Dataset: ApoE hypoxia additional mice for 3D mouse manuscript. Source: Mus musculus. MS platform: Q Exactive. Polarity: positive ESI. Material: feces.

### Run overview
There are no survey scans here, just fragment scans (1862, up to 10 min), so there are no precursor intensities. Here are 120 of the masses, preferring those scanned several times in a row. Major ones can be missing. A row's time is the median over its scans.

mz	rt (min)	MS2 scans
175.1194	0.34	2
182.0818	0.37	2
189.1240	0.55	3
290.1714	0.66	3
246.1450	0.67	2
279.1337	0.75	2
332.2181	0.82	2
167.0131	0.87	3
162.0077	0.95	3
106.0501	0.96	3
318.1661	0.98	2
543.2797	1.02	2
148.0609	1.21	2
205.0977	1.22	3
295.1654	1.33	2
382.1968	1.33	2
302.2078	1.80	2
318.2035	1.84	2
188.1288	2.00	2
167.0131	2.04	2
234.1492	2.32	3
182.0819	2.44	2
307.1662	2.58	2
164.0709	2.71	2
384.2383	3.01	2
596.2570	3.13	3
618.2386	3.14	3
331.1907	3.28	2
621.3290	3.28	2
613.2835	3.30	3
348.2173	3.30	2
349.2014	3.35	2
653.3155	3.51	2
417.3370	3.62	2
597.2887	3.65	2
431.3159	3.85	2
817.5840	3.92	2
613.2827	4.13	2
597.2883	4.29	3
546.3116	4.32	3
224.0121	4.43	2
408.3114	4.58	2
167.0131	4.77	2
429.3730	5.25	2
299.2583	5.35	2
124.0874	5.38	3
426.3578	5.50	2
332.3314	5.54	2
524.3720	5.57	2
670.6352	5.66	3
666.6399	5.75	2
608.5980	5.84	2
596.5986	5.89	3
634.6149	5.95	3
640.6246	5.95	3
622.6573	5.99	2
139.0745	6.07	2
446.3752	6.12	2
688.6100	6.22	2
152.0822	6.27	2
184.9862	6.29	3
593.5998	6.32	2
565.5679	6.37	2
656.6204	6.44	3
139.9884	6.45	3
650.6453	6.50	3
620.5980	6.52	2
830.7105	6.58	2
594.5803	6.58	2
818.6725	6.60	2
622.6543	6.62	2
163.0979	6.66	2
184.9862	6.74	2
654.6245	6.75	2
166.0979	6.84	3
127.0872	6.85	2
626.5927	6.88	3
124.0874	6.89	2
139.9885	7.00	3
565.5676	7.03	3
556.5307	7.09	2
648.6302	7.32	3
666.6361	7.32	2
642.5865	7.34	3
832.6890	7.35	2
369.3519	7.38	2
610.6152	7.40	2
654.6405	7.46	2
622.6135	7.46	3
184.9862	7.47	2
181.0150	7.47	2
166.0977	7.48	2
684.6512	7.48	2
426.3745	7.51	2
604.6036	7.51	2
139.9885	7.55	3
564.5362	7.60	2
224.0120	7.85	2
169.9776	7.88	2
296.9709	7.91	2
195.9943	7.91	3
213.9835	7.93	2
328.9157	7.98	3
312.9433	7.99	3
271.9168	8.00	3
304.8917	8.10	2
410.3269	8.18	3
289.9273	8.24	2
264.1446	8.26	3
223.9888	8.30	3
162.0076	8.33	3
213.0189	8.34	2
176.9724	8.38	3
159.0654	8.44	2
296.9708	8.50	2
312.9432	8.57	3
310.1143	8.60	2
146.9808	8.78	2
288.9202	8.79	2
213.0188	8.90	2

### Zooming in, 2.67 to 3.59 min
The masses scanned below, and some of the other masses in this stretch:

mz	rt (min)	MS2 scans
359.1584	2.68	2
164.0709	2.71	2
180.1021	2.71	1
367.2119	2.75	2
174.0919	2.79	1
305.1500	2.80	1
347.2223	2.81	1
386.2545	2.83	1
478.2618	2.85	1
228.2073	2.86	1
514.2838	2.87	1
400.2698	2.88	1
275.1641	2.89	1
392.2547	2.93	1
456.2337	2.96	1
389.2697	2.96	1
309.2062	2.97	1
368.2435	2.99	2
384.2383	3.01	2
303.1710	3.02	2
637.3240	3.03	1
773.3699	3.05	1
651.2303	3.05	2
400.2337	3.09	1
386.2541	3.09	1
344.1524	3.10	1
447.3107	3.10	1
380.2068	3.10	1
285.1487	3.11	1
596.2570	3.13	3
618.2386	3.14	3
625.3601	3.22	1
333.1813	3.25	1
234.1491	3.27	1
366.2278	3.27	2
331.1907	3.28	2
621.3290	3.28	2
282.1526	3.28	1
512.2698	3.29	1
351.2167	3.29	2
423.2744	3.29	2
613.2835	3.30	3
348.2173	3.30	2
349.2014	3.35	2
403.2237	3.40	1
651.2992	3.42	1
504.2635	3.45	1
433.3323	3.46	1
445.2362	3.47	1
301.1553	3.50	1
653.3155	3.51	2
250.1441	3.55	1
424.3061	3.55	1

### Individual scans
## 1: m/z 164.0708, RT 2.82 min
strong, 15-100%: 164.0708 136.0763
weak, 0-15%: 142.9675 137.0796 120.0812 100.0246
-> The ion is C9H10NO2+. Estimated probability 1.00.
Fragment ions: 120.0812 C8H10N+ (loss of CO2); 136.0763 C8H10NO+ (loss of CO); 164.0708 C9H10NO2+ (precursor)

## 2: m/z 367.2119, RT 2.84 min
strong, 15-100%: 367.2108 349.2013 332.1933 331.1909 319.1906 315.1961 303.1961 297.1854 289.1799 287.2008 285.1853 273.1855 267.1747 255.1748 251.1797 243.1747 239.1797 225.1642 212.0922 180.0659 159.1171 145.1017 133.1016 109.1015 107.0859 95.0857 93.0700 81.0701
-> The ion is C20H31O6+. Estimated probability 1.00.
Fragment ions: 81.0701 C6H9+; 93.0700 C7H9+; 95.0857 C7H11+; 107.0859 C8H11+; 109.1015 C8H13+; 133.1016 C10H13+; 145.1017 C11H13+; 159.1171 C12H15+; 225.1642 C17H21+; 239.1797 C18H23+; 243.1747 C17H23O+; 251.1797 C19H23+; 255.1748 C18H23O+; 267.1747 C19H23O+; 273.1855 C18H25O2+ (loss of C2H6O4); 285.1853 C19H25O2+; 287.2008 C19H27O2+ (loss of CH4O4); 289.1799 C18H25O3+ (loss of C2H6O3); 303.1961 C19H27O3+ (loss of CH2O2 + H2O); 319.1906 C19H27O4+ (loss of CH4O2); 331.1909 C20H27O4+ (loss of 2 H2O); 349.2013 C20H29O5+ (loss of H2O); 367.2108 C20H31O6+ (precursor)

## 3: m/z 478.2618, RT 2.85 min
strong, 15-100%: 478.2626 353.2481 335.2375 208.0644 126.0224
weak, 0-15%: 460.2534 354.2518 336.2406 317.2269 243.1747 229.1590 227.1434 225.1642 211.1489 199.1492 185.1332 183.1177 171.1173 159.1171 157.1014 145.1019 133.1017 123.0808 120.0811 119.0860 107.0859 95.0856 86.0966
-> The ion is C26H40NO5S+. Estimated probability 1.00. Class: Steroids and steroid derivatives. May be an in-source fragment.
Fragment ions: 86.0966 C5H12N+; 95.0856 C7H11+; 107.0859 C8H11+; 119.0860 C9H11+; 120.0811 C8H10N+; 123.0808 C8H11O+; 126.0224 C2H8NO3S+; 133.1017 C10H13+; 145.1019 C11H13+; 157.1014 C12H13+; 159.1171 C12H15+; 171.1173 C13H15+; 183.1177 C14H15+; 185.1332 C14H17+; 199.1492 C15H19+; 208.0644 C7H14NO4S+; 211.1489 C16H19+; 225.1642 C17H21+; 227.1434 C16H19O+; 229.1590 C16H21O+; 243.1747 C17H23O+; 317.2269 C24H29+; 335.2375 C24H31O+; 353.2481 C24H33O2+; 460.2534 C26H38NO4S+ (loss of H2O); 478.2626 C26H40NO5S+ (precursor)

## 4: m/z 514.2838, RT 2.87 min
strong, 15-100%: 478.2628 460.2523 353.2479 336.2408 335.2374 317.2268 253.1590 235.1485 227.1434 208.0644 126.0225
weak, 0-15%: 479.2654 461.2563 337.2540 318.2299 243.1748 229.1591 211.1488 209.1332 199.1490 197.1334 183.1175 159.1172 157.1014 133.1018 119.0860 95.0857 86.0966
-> Tentatively 7-oxo-taurodeoxycholate, CC(CCC(=O)NCCS(=O)(=O)O)C1CCC2C3C(=O)CC4CC(O)CCC4(C)C3CC(O)C12C (C26H43NO7S, [M+H]+). Estimated probability 0.53.
Candidates for C26H43NO7S [M+H]+, with the chance of each: 7-oxo-taurodeoxycholate, CC(CCC(=O)NCCS(=O)(=O)O)C1CCC2C3C(=O)CC4CC(O)CCC4(C)C3CC(O)C12C: 0.53; something else: 0.47
Fragment ions: 86.0966 C5H12N+; 95.0857 C7H11+; 119.0860 C9H11+; 126.0225 C2H8NO3S+; 133.1018 C10H13+; 157.1014 C12H13+; 159.1172 C12H15+; 183.1175 C14H15+; 197.1334 C15H17+; 199.1490 C15H19+; 208.0644 C7H14NO4S+; 209.1332 C16H17+; 211.1488 C16H19+; 227.1434 C16H19O+; 229.1591 C16H21O+; 235.1485 C18H19+; 243.1748 C17H23O+; 253.1590 C18H21O+; 317.2268 C24H29+; 335.2374 C24H31O+; 337.2540 C24H33O+; 353.2479 C24H33O2+; 460.2523 C26H38NO4S+ (loss of 3 H2O); 478.2628 C26H40NO5S+ (loss of 2 H2O)

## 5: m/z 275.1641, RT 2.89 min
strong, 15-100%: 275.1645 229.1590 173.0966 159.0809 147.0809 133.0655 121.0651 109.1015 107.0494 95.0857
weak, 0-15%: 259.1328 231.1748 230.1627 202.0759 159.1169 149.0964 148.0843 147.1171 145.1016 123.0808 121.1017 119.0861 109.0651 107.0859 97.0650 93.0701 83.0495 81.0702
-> The ion is C17H23O3+. Estimated probability 1.00.
Fragment ions: 81.0702 C6H9+; 83.0495 C5H7O+; 93.0701 C7H9+; 95.0857 C7H11+; 97.0650 C6H9O+; 107.0494 C7H7O+; 107.0859 C8H11+; 109.0651 C7H9O+; 109.1015 C8H13+; 119.0861 C9H11+; 121.0651 C8H9O+; 121.1017 C9H13+; 123.0808 C8H11O+; 133.0655 C9H9O+; 145.1016 C11H13+; 147.0809 C10H11O+; 147.1171 C11H15+; 149.0964 C10H13O+; 159.0809 C11H11O+; 159.1169 C12H15+; 173.0966 C12H13O+; 229.1590 C16H21O+ (loss of CH2O2); 231.1748 C16H23O+ (loss of CO2); 259.1328 C16H19O3+ (loss of CH4); 275.1645 C17H23O3+ (precursor)

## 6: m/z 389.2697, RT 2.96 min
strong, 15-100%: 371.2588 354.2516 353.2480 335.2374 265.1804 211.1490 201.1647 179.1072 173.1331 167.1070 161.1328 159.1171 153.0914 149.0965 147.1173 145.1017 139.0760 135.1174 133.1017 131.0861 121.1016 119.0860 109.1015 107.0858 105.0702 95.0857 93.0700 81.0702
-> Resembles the [M+H-H2O]+ spectrum of cholic acid (CC(CCC(=O)O)C1CCC2C3C(O)CC4CC(O)CCC4(C)C3CC(O)C12C, m/z 391.2843); the precursor differs by -H2. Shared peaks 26, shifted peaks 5. Ion formula C24H37O4+. The link is tentative.
Fragment ions: 81.0702 C6H9+; 93.0700 C7H9+; 95.0857 C7H11+; 105.0702 C8H9+; 107.0858 C8H11+; 109.1015 C8H13+; 119.0860 C9H11+; 121.1016 C9H13+; 131.0861 C10H11+; 133.1017 C10H13+; 135.1174 C10H15+; 145.1017 C11H13+; 147.1173 C11H15+; 159.1171 C12H15+; 161.1328 C12H17+; 173.1331 C13H17+; 201.1647 C15H21+; 211.1490 C16H19+; 335.2374 C24H31O+ (loss of 3 H2O); 353.2480 C24H33O2+ (loss of 2 H2O); 371.2588 C24H35O3+ (loss of H2O)

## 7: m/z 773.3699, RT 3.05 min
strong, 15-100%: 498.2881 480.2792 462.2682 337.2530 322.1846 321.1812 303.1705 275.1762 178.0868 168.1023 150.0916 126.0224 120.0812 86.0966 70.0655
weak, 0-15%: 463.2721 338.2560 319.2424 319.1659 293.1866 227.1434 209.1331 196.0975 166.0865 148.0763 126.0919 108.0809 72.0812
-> Fragments with one fitting formula: 150.0916 C9H12NO+, 126.0919 C7H12NO+, 120.0812 C8H10N+, 108.0809 C7H10N+, 86.0966 C5H12N+, 72.0812 C4H10N+, 70.0655 C4H8N+. Often a marker: 120.0812 (phenylalanine immonium), 70.0655 (proline immonium); isomers are possible. Formula: undetermined. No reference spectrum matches.

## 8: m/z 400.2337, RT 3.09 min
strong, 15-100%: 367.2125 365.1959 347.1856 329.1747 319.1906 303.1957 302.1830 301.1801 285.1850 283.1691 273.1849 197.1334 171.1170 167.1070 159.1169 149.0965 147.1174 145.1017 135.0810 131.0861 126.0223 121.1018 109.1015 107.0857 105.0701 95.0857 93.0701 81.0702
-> Ion C20H34NO7+, likely [M+NH4]+ of C20H30O7; structure open. Estimated probability 0.96.
Fragment ions: 81.0702 C6H9+; 93.0701 C7H9+; 95.0857 C7H11+; 105.0701 C8H9+; 107.0857 C8H11+; 109.1015 C8H13+; 121.1018 C9H13+; 131.0861 C10H11+; 135.0810 C9H11O+; 145.1017 C11H13+; 147.1174 C11H15+; 149.0965 C10H13O+; 159.1169 C12H15+; 167.1070 C10H15O2+; 171.1170 C13H15+; 197.1334 C15H17+; 273.1849 C18H25O2+; 283.1691 C19H23O2+; 285.1850 C19H25O2+; 301.1801 C19H25O3+; 303.1957 C19H27O3+; 319.1906 C19H27O4+; 329.1747 C20H25O4+; 347.1856 C20H27O5+ (loss of 2 H2O + NH3); 365.1959 C20H29O6+ (loss of H2O + NH3)

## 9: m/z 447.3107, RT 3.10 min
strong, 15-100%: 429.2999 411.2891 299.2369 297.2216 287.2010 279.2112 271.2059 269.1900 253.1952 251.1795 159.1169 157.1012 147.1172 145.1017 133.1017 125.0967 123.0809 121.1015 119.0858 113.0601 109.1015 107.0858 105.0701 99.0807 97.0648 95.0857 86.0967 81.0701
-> Formula only (level 4): ion C27H43O5+; adduct uncertain.
Fragment ions: 81.0701 C6H9+; 95.0857 C7H11+; 97.0648 C6H9O+; 99.0807 C6H11O+; 105.0701 C8H9+; 107.0858 C8H11+; 109.1015 C8H13+; 113.0601 C6H9O2+; 119.0858 C9H11+; 121.1015 C9H13+; 123.0809 C8H11O+; 125.0967 C8H13O+; 133.1017 C10H13+; 145.1017 C11H13+; 147.1172 C11H15+; 157.1012 C12H13+; 159.1169 C12H15+; 253.1952 C19H25+; 269.1900 C19H25O+; 271.2059 C19H27O+; 287.2010 C19H27O2+; 297.2216 C21H29O+; 299.2369 C21H31O+; 411.2891 C27H39O3+ (loss of 2 H2O); 429.2999 C27H41O4+ (loss of H2O)

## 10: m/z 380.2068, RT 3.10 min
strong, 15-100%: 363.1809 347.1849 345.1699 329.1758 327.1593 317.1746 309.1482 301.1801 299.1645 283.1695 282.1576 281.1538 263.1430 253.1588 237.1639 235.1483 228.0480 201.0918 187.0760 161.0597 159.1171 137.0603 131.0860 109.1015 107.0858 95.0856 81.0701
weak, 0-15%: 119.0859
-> Ion C20H30NO6+, likely [M+NH4]+ of C20H26O6; structure open. Estimated probability 0.97.
Candidates for C20H26O6 [M+NH4]+, with the chance of each: Xerophilusin N, C=C1C(=O)C23C(O)C1CCC2C12CCCC(C)(C)C1C(O)C3(O)OC2=O: 0.08; Macrocalin B, C=C1C(=O)C23C4OC5OC2(O)C(O)C2C(C)(C)CCCC52C3C(O)CC14: 0.08; something else: 0.84
Fragment ions: 81.0701 C6H9+; 95.0856 C7H11+; 107.0858 C8H11+; 109.1015 C8H13+; 119.0859 C9H11+; 131.0860 C10H11+; 137.0603 C8H9O2+; 159.1171 C12H15+; 161.0597 C10H9O2+; 187.0760 C12H11O2+; 201.0918 C13H13O2+; 235.1483 C18H19+; 237.1639 C18H21+; 253.1588 C18H21O+; 263.1430 C19H19O+; 281.1538 C19H21O2+; 283.1695 C19H23O2+; 299.1645 C19H23O3+; 301.1801 C19H25O3+ (loss of CH5NO3); 309.1482 C20H21O3+; 317.1746 C19H25O4+ (loss of CH5NO2); 327.1593 C20H23O4+ (loss of 2 H2O + NH3); 345.1699 C20H25O5+ (loss of H2O + NH3); 363.1809 C20H27O6+ (loss of NH3)

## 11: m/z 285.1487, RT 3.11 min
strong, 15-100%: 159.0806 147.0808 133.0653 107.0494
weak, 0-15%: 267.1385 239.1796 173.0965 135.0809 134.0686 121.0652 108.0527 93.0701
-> Neutral formula C18H22O4 ([M+H-H2O]+); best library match Enterodiol, SMILES Oc1cccc(CC(CO)C(CO)Cc2cccc(O)c2)c1. Isomers are not excluded.
Fragment ions: 107.0494 C7H7O+ from *Cc1cccc(O)c1; 121.0652 C8H9O+; 133.0653 C9H9O+; 135.0809 C9H11O+; 147.0808 C10H11O+; 159.0806 C11H11O+; 173.0965 C12H13O+; 267.1385 C18H19O2+ (loss of H2O)

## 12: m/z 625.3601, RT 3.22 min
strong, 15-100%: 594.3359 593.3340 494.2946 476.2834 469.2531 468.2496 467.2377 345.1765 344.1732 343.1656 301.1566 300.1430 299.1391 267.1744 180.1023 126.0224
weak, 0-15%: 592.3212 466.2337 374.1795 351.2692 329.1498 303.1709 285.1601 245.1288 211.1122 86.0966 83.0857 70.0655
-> Ion C34H49N4O7+, likely [M+H]+ of C34H48N4O7; structure open. Estimated probability 0.89.
Fragment ions: 70.0655 C4H8N+; 83.0857 C6H11+; 86.0966 C5H12N+; 180.1023 C10H14NO2+; 211.1122 C15H15O+; 245.1288 C14H17N2O2+; 267.1744 C19H23O+; 285.1601 C17H21N2O2+; 299.1391 C17H19N2O3+; 300.1430 C12H20N4O5+•; 301.1566 C17H21N2O3+; 303.1709 C17H23N2O3+; 329.1498 C18H21N2O4+; 343.1656 C19H23N2O4+; 344.1732 C19H24N2O4+•; 351.2692 C25H35O+; 374.1795 C15H26N4O7+•; 466.2337 C26H32N3O5+; 468.2496 C26H34N3O5+; 476.2834 C33H36N2O+•; 494.2946 C33H38N2O2+•; 593.3340 C33H45N4O6+ (loss of CH4O)

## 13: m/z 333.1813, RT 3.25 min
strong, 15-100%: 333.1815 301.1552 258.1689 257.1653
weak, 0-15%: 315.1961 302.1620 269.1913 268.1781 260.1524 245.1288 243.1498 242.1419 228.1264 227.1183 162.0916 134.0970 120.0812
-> Ion C18H25N2O4+, likely [M+H]+ of C18H24N2O4; structure open. Estimated probability 0.96.
Fragment ions: 120.0812 C8H10N+; 162.0916 C10H12NO+; 243.1498 C15H19N2O+ (loss of C3H6O3); 245.1288 C14H17N2O2+ (loss of C4H8O2); 257.1653 C16H21N2O+ (loss of C2H4O3); 301.1552 C17H21N2O3+ (loss of CH4O); 333.1815 C18H25N2O4+ (precursor)

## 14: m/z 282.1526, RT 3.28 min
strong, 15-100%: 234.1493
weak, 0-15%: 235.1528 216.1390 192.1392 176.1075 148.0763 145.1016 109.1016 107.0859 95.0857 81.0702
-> Ion formula probably C15H24NO2S+. Estimated probability 0.78.
Fragment ions: 81.0702 C6H9+; 95.0857 C7H11+; 107.0859 C8H11+; 109.1016 C8H13+; 145.1016 C11H13+; 148.0763 C9H10NO+; 176.1075 C11H14NO+; 192.1392 C12H18NO+ (loss of C3H6OS); 216.1390 C14H18NO+; 234.1493 C14H20NO2+ (loss of CH4S)

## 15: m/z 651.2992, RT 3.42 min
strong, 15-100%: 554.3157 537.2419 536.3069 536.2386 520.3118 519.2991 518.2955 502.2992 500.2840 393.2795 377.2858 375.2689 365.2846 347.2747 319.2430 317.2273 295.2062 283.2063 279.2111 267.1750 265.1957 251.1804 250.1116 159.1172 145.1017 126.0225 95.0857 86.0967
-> Fragments with one fitting formula: 159.1172 C12H15+, 145.1017 C11H13+, 95.0857 C7H11+, 86.0967 C5H12N+. Often a marker: 86.0967 (leucine or isoleucine immonium); isomers are possible. Formula: undetermined. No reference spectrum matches.

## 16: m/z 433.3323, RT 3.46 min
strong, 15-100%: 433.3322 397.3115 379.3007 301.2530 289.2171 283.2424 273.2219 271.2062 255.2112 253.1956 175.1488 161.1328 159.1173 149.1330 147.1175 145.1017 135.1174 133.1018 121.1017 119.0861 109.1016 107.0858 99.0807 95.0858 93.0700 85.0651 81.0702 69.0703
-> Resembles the [M+H]+ spectrum of 24-oxocholesterol (LMST01010133) (CC(C)C(=O)CCC(C)C1CCC2C3CC=C4CC(O)CCC4(C)C3CCC12C, m/z 401.3414); the precursor differs by +O2. 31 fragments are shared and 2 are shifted. Likely C27H44O4, observed as [M+H]+. The scaffold is a hypothesis.
Fragment ions: 69.0703 C5H9+; 81.0702 C6H9+; 93.0700 C7H9+; 95.0858 C7H11+; 107.0858 C8H11+; 109.1016 C8H13+; 119.0861 C9H11+; 121.1017 C9H13+; 133.1018 C10H13+; 135.1174 C10H15+; 145.1017 C11H13+; 147.1175 C11H15+; 149.1330 C11H17+; 159.1173 C12H15+; 161.1328 C12H17+; 175.1488 C13H19+; 255.2112 C19H27+; 271.2062 C19H27O+; 273.2219 C19H29O+; 283.2424 C21H31+; 397.3115 C27H41O2+ (loss of 2 H2O); 433.3322 C27H45O4+ (precursor)

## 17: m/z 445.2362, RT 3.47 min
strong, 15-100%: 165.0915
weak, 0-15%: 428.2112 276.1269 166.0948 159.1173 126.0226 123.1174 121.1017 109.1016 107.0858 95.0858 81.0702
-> Fragments with one fitting formula: 123.1174 C9H15+. Formula candidates: C21H37N2O6S+, score 0.47. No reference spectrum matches.

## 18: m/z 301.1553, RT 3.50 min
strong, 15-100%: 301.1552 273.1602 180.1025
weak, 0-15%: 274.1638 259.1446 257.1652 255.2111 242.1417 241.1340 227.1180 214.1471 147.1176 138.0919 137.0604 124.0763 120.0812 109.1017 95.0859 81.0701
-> The ion is C17H21N2O3+. May be an in-source fragment. Estimated probability 0.98.
Fragment ions: 120.0812 C8H10N+; 124.0763 C7H10NO+; 137.0604 C8H9O2+; 147.1176 C11H15+; 180.1025 C10H14NO2+; 241.1340 C15H17N2O+ (loss of C2H4O2); 259.1446 C15H19N2O2+ (loss of C2H2O); 273.1602 C16H21N2O2+ (loss of CO); 301.1552 C17H21N2O3+ (precursor)

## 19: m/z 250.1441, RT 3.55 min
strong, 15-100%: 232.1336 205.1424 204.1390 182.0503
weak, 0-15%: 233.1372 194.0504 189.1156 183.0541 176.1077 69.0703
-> The ion is C14H20NO3+. Estimated probability 1.00.
Fragment ions: 69.0703 C5H9+; 176.1077 C11H14NO+ (loss of C3H6O2); 204.1390 C13H18NO+ (loss of CH2O2); 232.1336 C14H18NO2+ (loss of H2O)

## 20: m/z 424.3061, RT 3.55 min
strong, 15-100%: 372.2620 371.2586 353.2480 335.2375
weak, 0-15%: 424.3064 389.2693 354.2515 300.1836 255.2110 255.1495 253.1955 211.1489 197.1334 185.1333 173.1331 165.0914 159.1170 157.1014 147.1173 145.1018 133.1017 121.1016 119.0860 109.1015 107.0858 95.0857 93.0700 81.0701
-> [M+NH4]+ of C24H38O5; probably 3-Dehydrocholic acid, CC(CCC(=O)O)C1CCC2C3C(O)CC4CC(=O)CCC4(C)C3CC(O)C12C or a near isomer. Estimated probability 0.86.
Candidates for C24H38O5 [M+NH4]+, with the chance of each: 3-Dehydrocholic acid, CC(CCC(=O)O)C1CCC2C3C(O)CC4CC(=O)CCC4(C)C3CC(O)C12C: 0.39; something else: 0.61
Fragment ions: 81.0701 C6H9+; 95.0857 C7H11+; 107.0858 C8H11+; 109.1015 C8H13+; 121.1016 C9H13+; 133.1017 C10H13+; 145.1018 C11H13+; 147.1173 C11H15+; 157.1014 C12H13+; 159.1170 C12H15+; 165.0914 C10H13O2+; 211.1489 C16H19+; 335.2375 C24H31O+; 353.2480 C24H33O2+; 371.2586 C24H35O3+ (loss of 2 H2O + NH3); 389.2693 C24H37O4+ (loss of H2O + NH3); 424.3064 C24H42NO5+ (precursor)

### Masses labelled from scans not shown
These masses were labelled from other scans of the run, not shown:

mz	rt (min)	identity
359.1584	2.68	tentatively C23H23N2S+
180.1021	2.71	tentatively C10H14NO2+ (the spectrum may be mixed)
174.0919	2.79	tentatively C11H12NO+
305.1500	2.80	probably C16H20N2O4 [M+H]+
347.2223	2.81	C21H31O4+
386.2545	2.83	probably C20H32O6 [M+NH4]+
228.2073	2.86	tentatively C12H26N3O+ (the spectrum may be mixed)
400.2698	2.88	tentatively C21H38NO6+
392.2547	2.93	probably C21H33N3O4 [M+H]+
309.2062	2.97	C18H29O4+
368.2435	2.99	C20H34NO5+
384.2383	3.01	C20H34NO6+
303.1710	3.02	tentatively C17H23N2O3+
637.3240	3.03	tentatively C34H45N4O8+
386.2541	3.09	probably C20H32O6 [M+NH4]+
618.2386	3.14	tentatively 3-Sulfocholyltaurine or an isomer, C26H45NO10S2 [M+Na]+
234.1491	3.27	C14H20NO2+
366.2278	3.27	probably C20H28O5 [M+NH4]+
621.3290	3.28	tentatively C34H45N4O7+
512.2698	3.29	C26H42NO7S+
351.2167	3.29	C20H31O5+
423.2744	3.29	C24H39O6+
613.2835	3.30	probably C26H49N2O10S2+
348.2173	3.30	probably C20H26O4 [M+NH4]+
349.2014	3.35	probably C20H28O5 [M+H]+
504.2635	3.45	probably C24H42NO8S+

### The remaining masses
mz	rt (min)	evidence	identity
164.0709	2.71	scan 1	C9H10NO2+
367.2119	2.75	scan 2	C20H31O6+
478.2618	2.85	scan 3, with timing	probably [M+H-2H2O]+ of the molecule that gives 514.2838 (tentatively 7-oxo-taurodeoxycholate)
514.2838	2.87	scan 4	tentatively 7-oxo-taurodeoxycholate, C26H43NO7S [M+H]+
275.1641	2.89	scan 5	C17H23O3+
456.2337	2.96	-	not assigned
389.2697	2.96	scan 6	C24H37O4+
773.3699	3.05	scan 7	not assigned
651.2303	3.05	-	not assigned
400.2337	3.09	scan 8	probably C20H30O7 [M+NH4]+
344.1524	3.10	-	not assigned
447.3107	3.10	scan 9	C27H43O5+
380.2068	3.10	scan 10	probably C20H26O6 [M+NH4]+
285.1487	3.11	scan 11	putatively Enterodiol, C18H22O4 [M+H-H2O]+
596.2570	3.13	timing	probably [M+H]+ of the molecule that gives 618.2386 (tentatively 3-Sulfocholyltaurine or an isomer)
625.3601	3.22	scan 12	probably C34H48N4O7 [M+H]+
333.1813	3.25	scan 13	probably C18H24N2O4 [M+H]+
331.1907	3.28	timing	probably [M+H-H2O]+ of the molecule that gives 349.2014 (C20H28O5)
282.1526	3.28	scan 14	tentatively C15H24NO2S+
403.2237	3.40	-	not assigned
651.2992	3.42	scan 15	not assigned
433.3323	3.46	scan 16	probably C27H44O4 [M+H]+
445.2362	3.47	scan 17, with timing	probably [M+K]+ of the molecule that gives 424.3061 (likely 3-Dehydrocholic acid or an isomer)
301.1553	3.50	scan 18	C17H21N2O3+
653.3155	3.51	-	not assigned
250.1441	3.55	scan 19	C14H20NO3+
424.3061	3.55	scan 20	likely 3-Dehydrocholic acid or an isomer, C24H38O5 [M+NH4]+

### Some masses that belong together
- At 2.87 min, 2 masses probably come from one molecule, tentatively 7-oxo-taurodeoxycholate (C26H43NO7S): 514.2838 [M+H]+ and 478.2618 [M+H-2H2O]+.
- At 3.14 min, 2 masses probably come from one molecule, tentatively 3-Sulfocholyltaurine or an isomer (C26H45NO10S2): 618.2386 [M+Na]+ and 596.2570 [M+H]+.
- At 3.35 min, 2 masses probably come from one molecule, C20H28O5: 349.2014 [M+H]+ and 331.1907 [M+H-H2O]+.
- At 3.55 min, 2 masses probably come from one molecule, likely 3-Dehydrocholic acid or an isomer (C24H38O5): 424.3061 [M+NH4]+ and 445.2362 [M+K]+.